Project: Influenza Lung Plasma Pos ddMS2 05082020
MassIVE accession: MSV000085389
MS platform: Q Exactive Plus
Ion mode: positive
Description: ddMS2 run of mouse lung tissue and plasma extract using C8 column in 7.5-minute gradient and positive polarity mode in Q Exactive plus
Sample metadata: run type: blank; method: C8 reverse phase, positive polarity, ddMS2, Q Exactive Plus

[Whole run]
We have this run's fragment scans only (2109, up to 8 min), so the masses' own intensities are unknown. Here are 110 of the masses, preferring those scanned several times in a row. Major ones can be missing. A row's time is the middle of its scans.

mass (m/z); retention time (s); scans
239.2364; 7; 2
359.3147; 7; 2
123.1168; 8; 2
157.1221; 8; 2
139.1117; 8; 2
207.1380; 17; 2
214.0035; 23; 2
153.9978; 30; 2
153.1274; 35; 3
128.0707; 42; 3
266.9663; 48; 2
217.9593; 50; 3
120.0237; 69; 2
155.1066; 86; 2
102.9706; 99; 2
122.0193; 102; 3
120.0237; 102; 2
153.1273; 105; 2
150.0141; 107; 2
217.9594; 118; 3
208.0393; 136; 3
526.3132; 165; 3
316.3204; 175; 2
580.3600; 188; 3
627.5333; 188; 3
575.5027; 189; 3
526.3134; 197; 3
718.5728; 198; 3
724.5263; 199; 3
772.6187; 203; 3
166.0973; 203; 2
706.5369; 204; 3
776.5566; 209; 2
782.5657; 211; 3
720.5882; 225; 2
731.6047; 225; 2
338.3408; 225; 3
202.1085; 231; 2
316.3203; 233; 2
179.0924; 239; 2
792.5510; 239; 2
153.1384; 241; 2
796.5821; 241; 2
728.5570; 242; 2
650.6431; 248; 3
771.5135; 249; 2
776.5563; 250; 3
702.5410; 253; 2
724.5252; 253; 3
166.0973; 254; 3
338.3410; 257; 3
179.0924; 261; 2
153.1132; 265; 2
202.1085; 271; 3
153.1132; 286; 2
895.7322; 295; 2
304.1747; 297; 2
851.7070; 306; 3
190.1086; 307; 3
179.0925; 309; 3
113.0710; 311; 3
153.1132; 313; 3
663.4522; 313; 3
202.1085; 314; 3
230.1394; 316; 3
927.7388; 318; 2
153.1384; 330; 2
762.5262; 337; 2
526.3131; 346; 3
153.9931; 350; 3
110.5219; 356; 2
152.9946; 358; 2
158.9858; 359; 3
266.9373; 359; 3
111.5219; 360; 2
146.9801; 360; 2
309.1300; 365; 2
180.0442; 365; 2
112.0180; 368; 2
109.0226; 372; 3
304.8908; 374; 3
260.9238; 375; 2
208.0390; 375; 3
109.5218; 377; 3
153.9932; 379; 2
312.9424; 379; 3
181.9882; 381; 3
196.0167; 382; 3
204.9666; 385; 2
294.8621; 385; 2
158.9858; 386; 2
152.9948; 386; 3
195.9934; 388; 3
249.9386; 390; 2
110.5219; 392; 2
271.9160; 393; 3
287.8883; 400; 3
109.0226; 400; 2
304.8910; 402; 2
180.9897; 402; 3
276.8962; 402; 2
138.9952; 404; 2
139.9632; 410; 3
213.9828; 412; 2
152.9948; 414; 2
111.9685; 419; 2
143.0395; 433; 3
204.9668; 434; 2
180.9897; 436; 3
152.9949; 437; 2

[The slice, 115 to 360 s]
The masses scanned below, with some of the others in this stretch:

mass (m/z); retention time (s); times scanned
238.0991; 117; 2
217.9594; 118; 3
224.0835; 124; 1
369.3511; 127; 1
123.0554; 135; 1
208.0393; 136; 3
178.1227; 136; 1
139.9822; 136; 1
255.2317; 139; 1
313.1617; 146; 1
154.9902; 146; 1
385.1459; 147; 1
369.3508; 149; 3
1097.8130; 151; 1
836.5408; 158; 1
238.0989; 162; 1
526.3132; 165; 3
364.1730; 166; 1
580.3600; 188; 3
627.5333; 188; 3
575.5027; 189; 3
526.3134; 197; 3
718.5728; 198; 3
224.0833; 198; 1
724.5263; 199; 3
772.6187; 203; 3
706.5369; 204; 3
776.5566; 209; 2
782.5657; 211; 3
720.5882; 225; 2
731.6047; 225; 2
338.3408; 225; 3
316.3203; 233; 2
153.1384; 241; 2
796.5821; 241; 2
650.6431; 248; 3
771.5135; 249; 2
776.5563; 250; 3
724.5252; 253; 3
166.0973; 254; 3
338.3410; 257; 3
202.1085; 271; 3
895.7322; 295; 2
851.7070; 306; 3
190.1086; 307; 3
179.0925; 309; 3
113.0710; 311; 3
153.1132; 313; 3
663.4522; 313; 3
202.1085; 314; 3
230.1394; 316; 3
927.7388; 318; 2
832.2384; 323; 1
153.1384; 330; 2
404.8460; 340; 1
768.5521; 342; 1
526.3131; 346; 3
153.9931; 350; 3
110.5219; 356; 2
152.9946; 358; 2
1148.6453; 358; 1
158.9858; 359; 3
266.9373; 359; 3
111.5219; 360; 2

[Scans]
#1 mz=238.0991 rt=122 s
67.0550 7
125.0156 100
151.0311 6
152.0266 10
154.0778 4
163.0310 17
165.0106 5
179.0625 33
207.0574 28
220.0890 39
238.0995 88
Putatively Ketamine (C13H16ClNO, [M+H]+): CNC1(c2ccccc2Cl)CCCCC1=O.
Fragment ions: 238.0995 precursor; 220.0890 C13H15ClN+ (loss of H2O); 207.0574 C12H12ClO+ (loss of CH5N); 179.0625 C11H12Cl+ (loss of C2H5NO); 165.0106 C9H6ClO+ (loss of C4H11N); 163.0310 C10H8Cl+ (loss of C3H9NO); 152.0266 C8H7ClN+ (loss of C5H10O); 151.0311 C9H8Cl+ (loss of C4H9NO); 125.0156 C7H6Cl+ chlorobenzyl; 67.0550 C5H7+

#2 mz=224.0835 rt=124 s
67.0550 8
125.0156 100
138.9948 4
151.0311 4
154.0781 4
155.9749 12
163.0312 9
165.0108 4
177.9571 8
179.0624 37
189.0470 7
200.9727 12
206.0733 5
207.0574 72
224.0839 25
Ion formula C12H15ClNO+; adduct and structure open.
Fragment ions: 224.0839 precursor; 207.0574 C12H12ClO+ (loss of NH3); 206.0733 C12H13ClN+ (loss of H2O); 189.0470 C12H10Cl+ (loss of H2O + NH3); 179.0624 C11H12Cl+ (loss of CH3NO); 165.0108 C9H6ClO+ (loss of C3H9N); 163.0312 C10H8Cl+ (loss of C2H7NO); 151.0311 C9H8Cl+ (loss of C3H7NO); 138.9948 C7H4ClO+ (loss of C5H11N); 125.0156 C7H6Cl+ (loss of C5H9NO); 67.0550 C5H7+

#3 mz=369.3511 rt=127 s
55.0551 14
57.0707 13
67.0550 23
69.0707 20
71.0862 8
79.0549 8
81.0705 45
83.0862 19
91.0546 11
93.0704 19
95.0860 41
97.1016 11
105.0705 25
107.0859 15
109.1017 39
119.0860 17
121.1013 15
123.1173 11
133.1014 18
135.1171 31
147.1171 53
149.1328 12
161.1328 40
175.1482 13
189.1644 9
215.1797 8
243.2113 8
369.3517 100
Ion formula C27H45+; adduct and structure open.
Fragment ions: 369.3517 precursor; 243.2113 C18H27+; 215.1797 C16H23+; 189.1644 C14H21+; 175.1482 C13H19+; 161.1328 C12H17+; 149.1328 C11H17+; 147.1171 C11H15+; 135.1171 C10H15+; 133.1014 C10H13+; 123.1173 C9H15+; 121.1013 C9H13+; 119.0860 C9H11+; 109.1017 C8H13+; 107.0859 C8H11+; 105.0705 C8H9+; 97.1016 C7H13+; 95.0860 C7H11+; 93.0704 C7H9+; 91.0546 C7H7+; 83.0862 C6H11+; 81.0705 C6H9+; 79.0549 C6H7+; 71.0862 C5H11+; 69.0707 C5H9+; 67.0550 C5H7+; 57.0707 C4H9+; 55.0551 C4H7+

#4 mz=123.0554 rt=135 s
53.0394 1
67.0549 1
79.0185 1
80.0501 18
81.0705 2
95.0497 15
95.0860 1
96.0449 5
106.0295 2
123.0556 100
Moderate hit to Nicotinamide, NC(=O)c1cccnc1; C6H6N2O as [M+H]+. The formula is firmer than the structure. The isomer Isonicotinamide (NC(=O)c1ccncc1) fits about as well.
Fragment ions: 123.0556 precursor; 106.0295 C6H4NO+ (loss of NH3); 96.0449 C5H6NO+ (loss of HCN); 80.0501 C5H6N+ (loss of HNCO); 53.0394 C4H5+ (loss of C2H2N2O)

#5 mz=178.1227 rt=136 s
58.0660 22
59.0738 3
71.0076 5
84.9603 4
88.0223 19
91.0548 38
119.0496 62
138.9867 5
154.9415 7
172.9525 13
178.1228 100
Ion formula C11H16NO+; adduct and structure open.
Fragment ions: 178.1228 precursor; 119.0496 C8H7O+ (loss of C3H9N); 91.0548 C7H7+ (loss of C4H9NO); 58.0660 C3H8N+
Possible structures for C11H16NO [M]+ (probability): 34% (3-formylphenyl)methyl-trimethylazanium, C[N+](C)(C)Cc1cccc(C=O)c1; 27% (2-formylphenyl)methyl-trimethylazanium, C[N+](C)(C)Cc1ccccc1C=O; 16% trimethyl(phenacyl)azanium, C[N+](C)(C)CC(=O)c1ccccc1; 4% (4-formylphenyl)methyl-trimethylazanium, C[N+](C)(C)Cc1ccc(C=O)cc1; 19% something else

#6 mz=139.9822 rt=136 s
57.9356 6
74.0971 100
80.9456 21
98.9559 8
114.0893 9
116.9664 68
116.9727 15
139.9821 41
Reads as inorganic or metal-containing ion.

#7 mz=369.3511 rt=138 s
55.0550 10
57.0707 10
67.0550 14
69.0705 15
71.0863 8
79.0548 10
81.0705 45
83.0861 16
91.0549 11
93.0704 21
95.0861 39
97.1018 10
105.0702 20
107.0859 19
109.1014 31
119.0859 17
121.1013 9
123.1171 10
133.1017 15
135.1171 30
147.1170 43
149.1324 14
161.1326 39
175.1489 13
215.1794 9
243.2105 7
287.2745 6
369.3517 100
Ion formula C27H45+; adduct and structure open.
Fragment ions: 369.3517 precursor; 287.2745 C21H35+ (loss of C6H10); 215.1794 C16H23+; 175.1489 C13H19+; 161.1326 C12H17+; 149.1324 C11H17+; 147.1170 C11H15+; 135.1171 C10H15+; 133.1017 C10H13+; 123.1171 C9H15+; 121.1013 C9H13+; 119.0859 C9H11+; 109.1014 C8H13+; 107.0859 C8H11+; 105.0702 C8H9+; 97.1018 C7H13+; 95.0861 C7H11+; 93.0704 C7H9+; 91.0549 C7H7+; 83.0861 C6H11+; 81.0705 C6H9+; 79.0548 C6H7+; 71.0863 C5H11+; 69.0705 C5H9+; 67.0550 C5H7+; 57.0707 C4H9+; 55.0550 C4H7+

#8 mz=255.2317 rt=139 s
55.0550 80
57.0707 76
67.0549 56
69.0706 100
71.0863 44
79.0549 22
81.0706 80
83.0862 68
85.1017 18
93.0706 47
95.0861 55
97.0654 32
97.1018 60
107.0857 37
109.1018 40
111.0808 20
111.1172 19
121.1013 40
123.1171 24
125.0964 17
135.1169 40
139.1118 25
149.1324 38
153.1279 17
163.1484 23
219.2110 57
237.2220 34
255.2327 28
Ion formula C16H31O2+; adduct and structure open.
Fragment ions: 255.2327 precursor; 237.2220 C16H29O+ (loss of H2O); 219.2110 C16H27+ (loss of 2 H2O); 153.1279 C10H17O+; 139.1118 C9H15O+; 135.1169 C10H15+; 125.0964 C8H13O+; 123.1171 C9H15+; 121.1013 C9H13+; 111.1172 C8H15+; 111.0808 C7H11O+; 109.1018 C8H13+; 107.0857 C8H11+; 97.1018 C7H13+; 97.0654 C6H9O+; 95.0861 C7H11+; 93.0706 C7H9+; 85.1017 C6H13+; 83.0862 C6H11+; 81.0706 C6H9+; 79.0549 C6H7+; 71.0863 C5H11+; 69.0706 C5H9+; 67.0549 C5H7+; 57.0707 C4H9+; 55.0550 C4H7+

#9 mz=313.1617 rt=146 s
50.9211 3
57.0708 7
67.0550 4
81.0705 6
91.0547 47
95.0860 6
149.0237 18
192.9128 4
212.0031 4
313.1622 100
Fragments with one fitting formula: 95.0860 C7H11+, 91.0547 C7H7+, 81.0705 C6H9+, 67.0550 C5H7+. Often a marker: 91.0547 (benzyl or tropylium); isomers are possible. Ranked ion formulas (unconfirmed): C14H26NaO6+, score 0.17. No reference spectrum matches.

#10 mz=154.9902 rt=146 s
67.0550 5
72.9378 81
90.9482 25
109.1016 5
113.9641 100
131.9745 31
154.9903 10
Reads as inorganic or metal-containing ion.

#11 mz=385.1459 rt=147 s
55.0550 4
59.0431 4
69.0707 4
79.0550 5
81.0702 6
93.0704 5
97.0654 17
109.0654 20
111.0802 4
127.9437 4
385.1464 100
Ion C16H26NaO9+, likely [M+Na]+ of C16H26O9; structure open. Another ion of the same compound would help confirm this.
Fragment ions: 385.1464 precursor; 111.0802 C7H11O+; 109.0654 C7H9O+; 97.0654 C6H9O+; 93.0704 C7H9+; 81.0702 C6H9+; 79.0550 C6H7+; 69.0707 C5H9+; 55.0550 C4H7+

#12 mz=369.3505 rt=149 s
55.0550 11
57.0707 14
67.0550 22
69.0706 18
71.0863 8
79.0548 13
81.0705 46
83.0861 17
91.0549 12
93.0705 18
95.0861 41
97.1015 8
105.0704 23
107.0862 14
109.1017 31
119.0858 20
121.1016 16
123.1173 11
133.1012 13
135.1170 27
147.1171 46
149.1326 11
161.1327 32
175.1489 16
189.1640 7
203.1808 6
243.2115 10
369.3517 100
Ion formula C27H45+; adduct and structure open. Likely class: Steroids and steroid derivatives.
Fragment ions: 369.3517 precursor; 243.2115 C18H27+; 203.1808 C15H23+; 189.1640 C14H21+; 175.1489 C13H19+; 161.1327 C12H17+; 149.1326 C11H17+; 147.1171 C11H15+; 135.1170 C10H15+; 133.1012 C10H13+; 123.1173 C9H15+; 121.1016 C9H13+; 119.0858 C9H11+; 109.1017 C8H13+; 107.0862 C8H11+; 105.0704 C8H9+; 97.1015 C7H13+; 95.0861 C7H11+; 93.0705 C7H9+; 91.0549 C7H7+; 83.0861 C6H11+; 81.0705 C6H9+; 79.0548 C6H7+; 71.0863 C5H11+; 69.0706 C5H9+; 67.0550 C5H7+; 57.0707 C4H9+; 55.0550 C4H7+

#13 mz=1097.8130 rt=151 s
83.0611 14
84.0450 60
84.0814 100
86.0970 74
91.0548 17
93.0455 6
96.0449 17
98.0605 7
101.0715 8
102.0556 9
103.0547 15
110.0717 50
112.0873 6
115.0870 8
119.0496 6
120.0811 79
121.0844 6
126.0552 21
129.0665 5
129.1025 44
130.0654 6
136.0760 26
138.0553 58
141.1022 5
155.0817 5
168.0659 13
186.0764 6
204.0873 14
Fragments with one fitting formula: 168.0659 C8H10NO3+, 138.0553 C7H8NO2+, 136.0760 C8H10NO+, 130.0654 C9H8N+, 129.1025 C6H13N2O+, 129.0665 C5H9N2O2+, 126.0552 C6H8NO2+, 120.0811 C8H10N+, 115.0870 C5H11N2O+, 112.0873 C5H10N3+, 110.0717 C5H8N3+, 103.0547 C8H7+, 102.0556 C4H8NO2+, 101.0715 C4H9N2O+, 98.0605 C5H8NO+, 96.0449 C5H6NO+, 93.0455 C5H5N2+, 91.0548 C7H7+, 86.0970 C5H12N+, 84.0814 C5H10N+, 84.0450 C4H6NO+, 83.0611 C4H7N2+. Often a marker: 136.0760 (tyrosine immonium), 120.0811 (phenylalanine immonium), 110.0717 (histidine immonium); isomers are possible. No formula scored well. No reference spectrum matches.

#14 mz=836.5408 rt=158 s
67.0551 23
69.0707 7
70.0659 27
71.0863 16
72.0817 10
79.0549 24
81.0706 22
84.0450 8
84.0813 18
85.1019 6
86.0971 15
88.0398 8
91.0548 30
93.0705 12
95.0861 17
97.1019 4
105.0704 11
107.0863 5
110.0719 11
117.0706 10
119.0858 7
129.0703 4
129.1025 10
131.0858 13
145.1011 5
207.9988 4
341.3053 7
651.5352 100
[M+H]+ of PS 40:6, C46H78NO10P (rule-based lipid annotation).
Fragment ions: 341.3053 C21H41O3+; 145.1011 C11H13+; 131.0858 C10H11+; 129.0703 C10H9+; 119.0858 C9H11+; 117.0706 C9H9+; 107.0863 C8H11+; 105.0704 C8H9+; 97.1019 C7H13+; 95.0861 C7H11+; 93.0705 C7H9+; 91.0548 C7H7+; 88.0398 C3H6NO2+; 85.1019 C6H13+; 84.0813 C5H10N+; 84.0450 C4H6NO+; 81.0706 C6H9+; 79.0549 C6H7+; 72.0817 C4H10N+; 71.0863 C5H11+; 70.0659 C4H8N+; 69.0707 C5H9+; 67.0551 C5H7+

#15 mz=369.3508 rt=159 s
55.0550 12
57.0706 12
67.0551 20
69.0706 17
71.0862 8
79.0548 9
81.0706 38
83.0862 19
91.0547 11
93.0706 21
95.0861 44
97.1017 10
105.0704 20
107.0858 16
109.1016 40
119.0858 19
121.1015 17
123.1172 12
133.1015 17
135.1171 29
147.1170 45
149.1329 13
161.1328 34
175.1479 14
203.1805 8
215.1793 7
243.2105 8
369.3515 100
Ion formula C27H45+; adduct and structure open.
Fragment ions: 369.3515 precursor; 203.1805 C15H23+; 175.1479 C13H19+; 161.1328 C12H17+; 149.1329 C11H17+; 147.1170 C11H15+; 135.1171 C10H15+; 133.1015 C10H13+; 123.1172 C9H15+; 121.1015 C9H13+; 119.0858 C9H11+; 109.1016 C8H13+; 107.0858 C8H11+; 105.0704 C8H9+; 97.1017 C7H13+; 95.0861 C7H11+; 93.0706 C7H9+; 91.0547 C7H7+; 83.0862 C6H11+; 81.0706 C6H9+; 79.0548 C6H7+; 71.0862 C5H11+; 69.0706 C5H9+; 67.0551 C5H7+; 57.0706 C4H9+; 55.0550 C4H7+

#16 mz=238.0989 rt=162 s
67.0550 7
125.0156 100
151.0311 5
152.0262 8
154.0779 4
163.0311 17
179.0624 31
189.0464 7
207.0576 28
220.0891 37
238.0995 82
[M+H]+ of Ketamine (C13H16ClNO); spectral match. Clc1ccccc1C1(NC)CCCCC1=O.
Fragment ions: 238.0995 precursor; 220.0891 C13H15ClN+ (loss of H2O); 207.0576 C12H12ClO+ (loss of CH5N); 189.0464 C12H10Cl+; 179.0624 C11H12Cl+ (loss of C2H5NO); 163.0311 C10H8Cl+ (loss of C3H9NO); 152.0262 C8H7ClN+ (loss of C5H10O); 151.0311 C9H8Cl+ (loss of C4H9NO); 125.0156 C7H6Cl+ chlorobenzyl; 67.0550 C5H7+

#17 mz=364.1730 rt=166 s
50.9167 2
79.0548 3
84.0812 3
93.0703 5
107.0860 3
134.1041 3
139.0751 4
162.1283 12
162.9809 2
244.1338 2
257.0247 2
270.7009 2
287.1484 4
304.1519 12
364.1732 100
Ion C17H27NNaO6+, likely [M+Na]+ of C17H27NO6; structure open.
Fragment ions: 364.1732 precursor; 287.1484 C12H24NaO6+ (loss of C5H3N); 244.1338 C15H18NO2+; 162.1283 C11H16N+; 139.0751 C8H11O2+; 107.0860 C8H11+; 93.0703 C7H9+; 84.0812 C5H10N+; 79.0548 C6H7+

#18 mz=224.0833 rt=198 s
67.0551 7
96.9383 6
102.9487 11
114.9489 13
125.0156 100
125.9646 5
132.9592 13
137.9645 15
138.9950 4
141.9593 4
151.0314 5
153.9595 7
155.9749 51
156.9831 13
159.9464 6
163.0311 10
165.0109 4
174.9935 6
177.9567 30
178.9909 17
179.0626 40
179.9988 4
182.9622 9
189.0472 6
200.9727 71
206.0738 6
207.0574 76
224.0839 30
Tentative composition C12H15ClNO+. This spectrum alone may not be enough to confirm it.

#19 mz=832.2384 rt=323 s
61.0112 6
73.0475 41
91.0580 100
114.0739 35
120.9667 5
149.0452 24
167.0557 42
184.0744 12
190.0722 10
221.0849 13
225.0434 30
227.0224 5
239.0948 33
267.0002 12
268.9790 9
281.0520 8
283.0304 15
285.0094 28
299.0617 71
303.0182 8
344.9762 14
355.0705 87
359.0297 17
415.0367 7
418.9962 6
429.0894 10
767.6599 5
Reads as siloxane background ion.

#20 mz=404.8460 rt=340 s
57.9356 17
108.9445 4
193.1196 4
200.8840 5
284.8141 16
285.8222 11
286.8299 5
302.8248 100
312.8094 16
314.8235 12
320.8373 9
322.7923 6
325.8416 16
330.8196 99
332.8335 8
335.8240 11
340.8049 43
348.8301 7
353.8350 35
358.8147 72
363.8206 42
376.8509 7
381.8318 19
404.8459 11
Reads as inorganic or metal-containing ion.

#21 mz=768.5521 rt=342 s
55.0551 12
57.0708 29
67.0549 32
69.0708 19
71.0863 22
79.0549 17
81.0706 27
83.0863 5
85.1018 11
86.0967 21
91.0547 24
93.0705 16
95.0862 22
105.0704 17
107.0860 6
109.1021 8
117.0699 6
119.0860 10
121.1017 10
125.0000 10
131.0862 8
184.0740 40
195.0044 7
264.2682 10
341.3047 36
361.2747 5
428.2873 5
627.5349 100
Ion formula C43H79NO8P+; adduct and structure open.
Fragment ions: 361.2747 C23H37O3+; 184.0740 C5H15NO4P+; 131.0862 C10H11+; 125.0000 C2H6O4P+; 121.1017 C9H13+; 119.0860 C9H11+; 117.0699 C9H9+; 109.1021 C8H13+; 107.0860 C8H11+; 105.0704 C8H9+; 95.0862 C7H11+; 93.0705 C7H9+; 91.0547 C7H7+; 86.0967 C5H12N+; 85.1018 C6H13+; 83.0863 C6H11+; 81.0706 C6H9+; 79.0549 C6H7+; 71.0863 C5H11+; 69.0708 C5H9+; 67.0549 C5H7+; 57.0708 C4H9+; 55.0551 C4H7+

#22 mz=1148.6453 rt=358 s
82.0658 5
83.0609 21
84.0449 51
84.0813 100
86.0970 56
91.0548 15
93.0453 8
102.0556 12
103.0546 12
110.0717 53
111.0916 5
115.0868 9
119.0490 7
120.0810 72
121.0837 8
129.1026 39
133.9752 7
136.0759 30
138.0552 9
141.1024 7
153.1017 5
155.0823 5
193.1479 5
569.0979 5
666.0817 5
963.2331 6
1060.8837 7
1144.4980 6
Fragments with one fitting formula: 155.0823 C7H11N2O2+, 138.0552 C7H8NO2+, 136.0759 C8H10NO+, 129.1026 C6H13N2O+, 120.0810 C8H10N+, 115.0868 C5H11N2O+, 111.0916 C6H11N2+, 110.0717 C5H8N3+, 103.0546 C8H7+, 102.0556 C4H8NO2+, 93.0453 C5H5N2+, 91.0548 C7H7+, 86.0970 C5H12N+, 84.0813 C5H10N+, 84.0449 C4H6NO+, 83.0609 C4H7N2+, 82.0658 C5H8N+. Often a marker: 136.0759 (tyrosine immonium), 120.0810 (phenylalanine immonium), 110.0717 (histidine immonium); isomers are possible. No formula scored well. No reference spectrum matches.

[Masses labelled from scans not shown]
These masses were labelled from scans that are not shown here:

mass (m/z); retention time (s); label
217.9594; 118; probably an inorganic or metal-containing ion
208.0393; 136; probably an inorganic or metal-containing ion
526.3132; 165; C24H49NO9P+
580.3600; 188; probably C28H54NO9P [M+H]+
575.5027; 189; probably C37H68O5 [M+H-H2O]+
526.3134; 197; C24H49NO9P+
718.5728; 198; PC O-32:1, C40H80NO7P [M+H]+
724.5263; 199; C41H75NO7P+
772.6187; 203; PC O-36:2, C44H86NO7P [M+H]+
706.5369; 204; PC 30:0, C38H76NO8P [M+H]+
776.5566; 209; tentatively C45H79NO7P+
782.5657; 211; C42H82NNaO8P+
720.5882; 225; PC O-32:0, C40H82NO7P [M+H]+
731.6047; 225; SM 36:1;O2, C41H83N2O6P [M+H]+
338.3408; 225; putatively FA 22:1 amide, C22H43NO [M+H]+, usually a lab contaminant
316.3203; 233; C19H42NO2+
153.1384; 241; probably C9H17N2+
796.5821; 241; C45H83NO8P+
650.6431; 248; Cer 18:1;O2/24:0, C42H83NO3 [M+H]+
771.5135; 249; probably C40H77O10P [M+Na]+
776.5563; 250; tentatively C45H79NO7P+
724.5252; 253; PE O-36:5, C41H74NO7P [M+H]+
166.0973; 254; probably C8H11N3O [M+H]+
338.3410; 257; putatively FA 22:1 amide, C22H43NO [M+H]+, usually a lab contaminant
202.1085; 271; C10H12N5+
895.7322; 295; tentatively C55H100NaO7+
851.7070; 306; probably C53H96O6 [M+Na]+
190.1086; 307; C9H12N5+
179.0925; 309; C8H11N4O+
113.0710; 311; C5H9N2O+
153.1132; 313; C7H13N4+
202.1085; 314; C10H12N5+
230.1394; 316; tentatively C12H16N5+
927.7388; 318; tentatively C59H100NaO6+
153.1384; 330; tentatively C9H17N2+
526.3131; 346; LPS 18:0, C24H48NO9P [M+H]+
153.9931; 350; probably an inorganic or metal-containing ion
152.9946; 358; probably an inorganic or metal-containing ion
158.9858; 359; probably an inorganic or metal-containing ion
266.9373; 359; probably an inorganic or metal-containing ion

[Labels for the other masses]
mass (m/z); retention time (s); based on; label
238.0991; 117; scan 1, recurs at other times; putatively Ketamine, C13H16ClNO [M+H]+ (perhaps background, or a peak's tail)
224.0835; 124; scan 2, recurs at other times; C12H15ClNO+ (perhaps background, or a peak's tail)
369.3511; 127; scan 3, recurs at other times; C27H45+ (perhaps background, or a peak's tail)
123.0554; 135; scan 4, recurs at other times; tentatively Nicotinamide or an isomer, C6H6N2O [M+H]+ (perhaps background, or a peak's tail)
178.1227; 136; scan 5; C11H16NO+
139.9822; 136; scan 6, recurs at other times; probably an inorganic or metal-containing ion (perhaps background, or a peak's tail)
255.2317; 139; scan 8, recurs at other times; C16H31O2+ (perhaps background, or a peak's tail)
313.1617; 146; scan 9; not assigned
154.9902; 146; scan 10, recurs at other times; probably an inorganic or metal-containing ion (perhaps background, or a peak's tail)
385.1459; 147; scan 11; probably C16H26O9 [M+Na]+
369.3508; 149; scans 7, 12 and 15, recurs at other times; C27H45+ (perhaps background, or a peak's tail)
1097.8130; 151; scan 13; not assigned
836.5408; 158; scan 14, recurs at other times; PS 40:6, C46H78NO10P [M+H]+ (perhaps background, or a peak's tail)
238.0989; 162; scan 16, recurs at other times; putatively Ketamine, C13H16ClNO [M+H]+ (perhaps background, or a peak's tail)
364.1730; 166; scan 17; probably C17H27NO6 [M+Na]+
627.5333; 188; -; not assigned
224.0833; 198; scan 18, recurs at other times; tentatively C12H15ClNO+ (perhaps background, or a peak's tail)
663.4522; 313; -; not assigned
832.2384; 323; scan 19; probably a siloxane background ion
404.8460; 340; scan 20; probably an inorganic or metal-containing ion
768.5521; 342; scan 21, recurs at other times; C43H79NO8P+ (perhaps background, or a peak's tail)
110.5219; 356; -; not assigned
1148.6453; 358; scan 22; not assigned
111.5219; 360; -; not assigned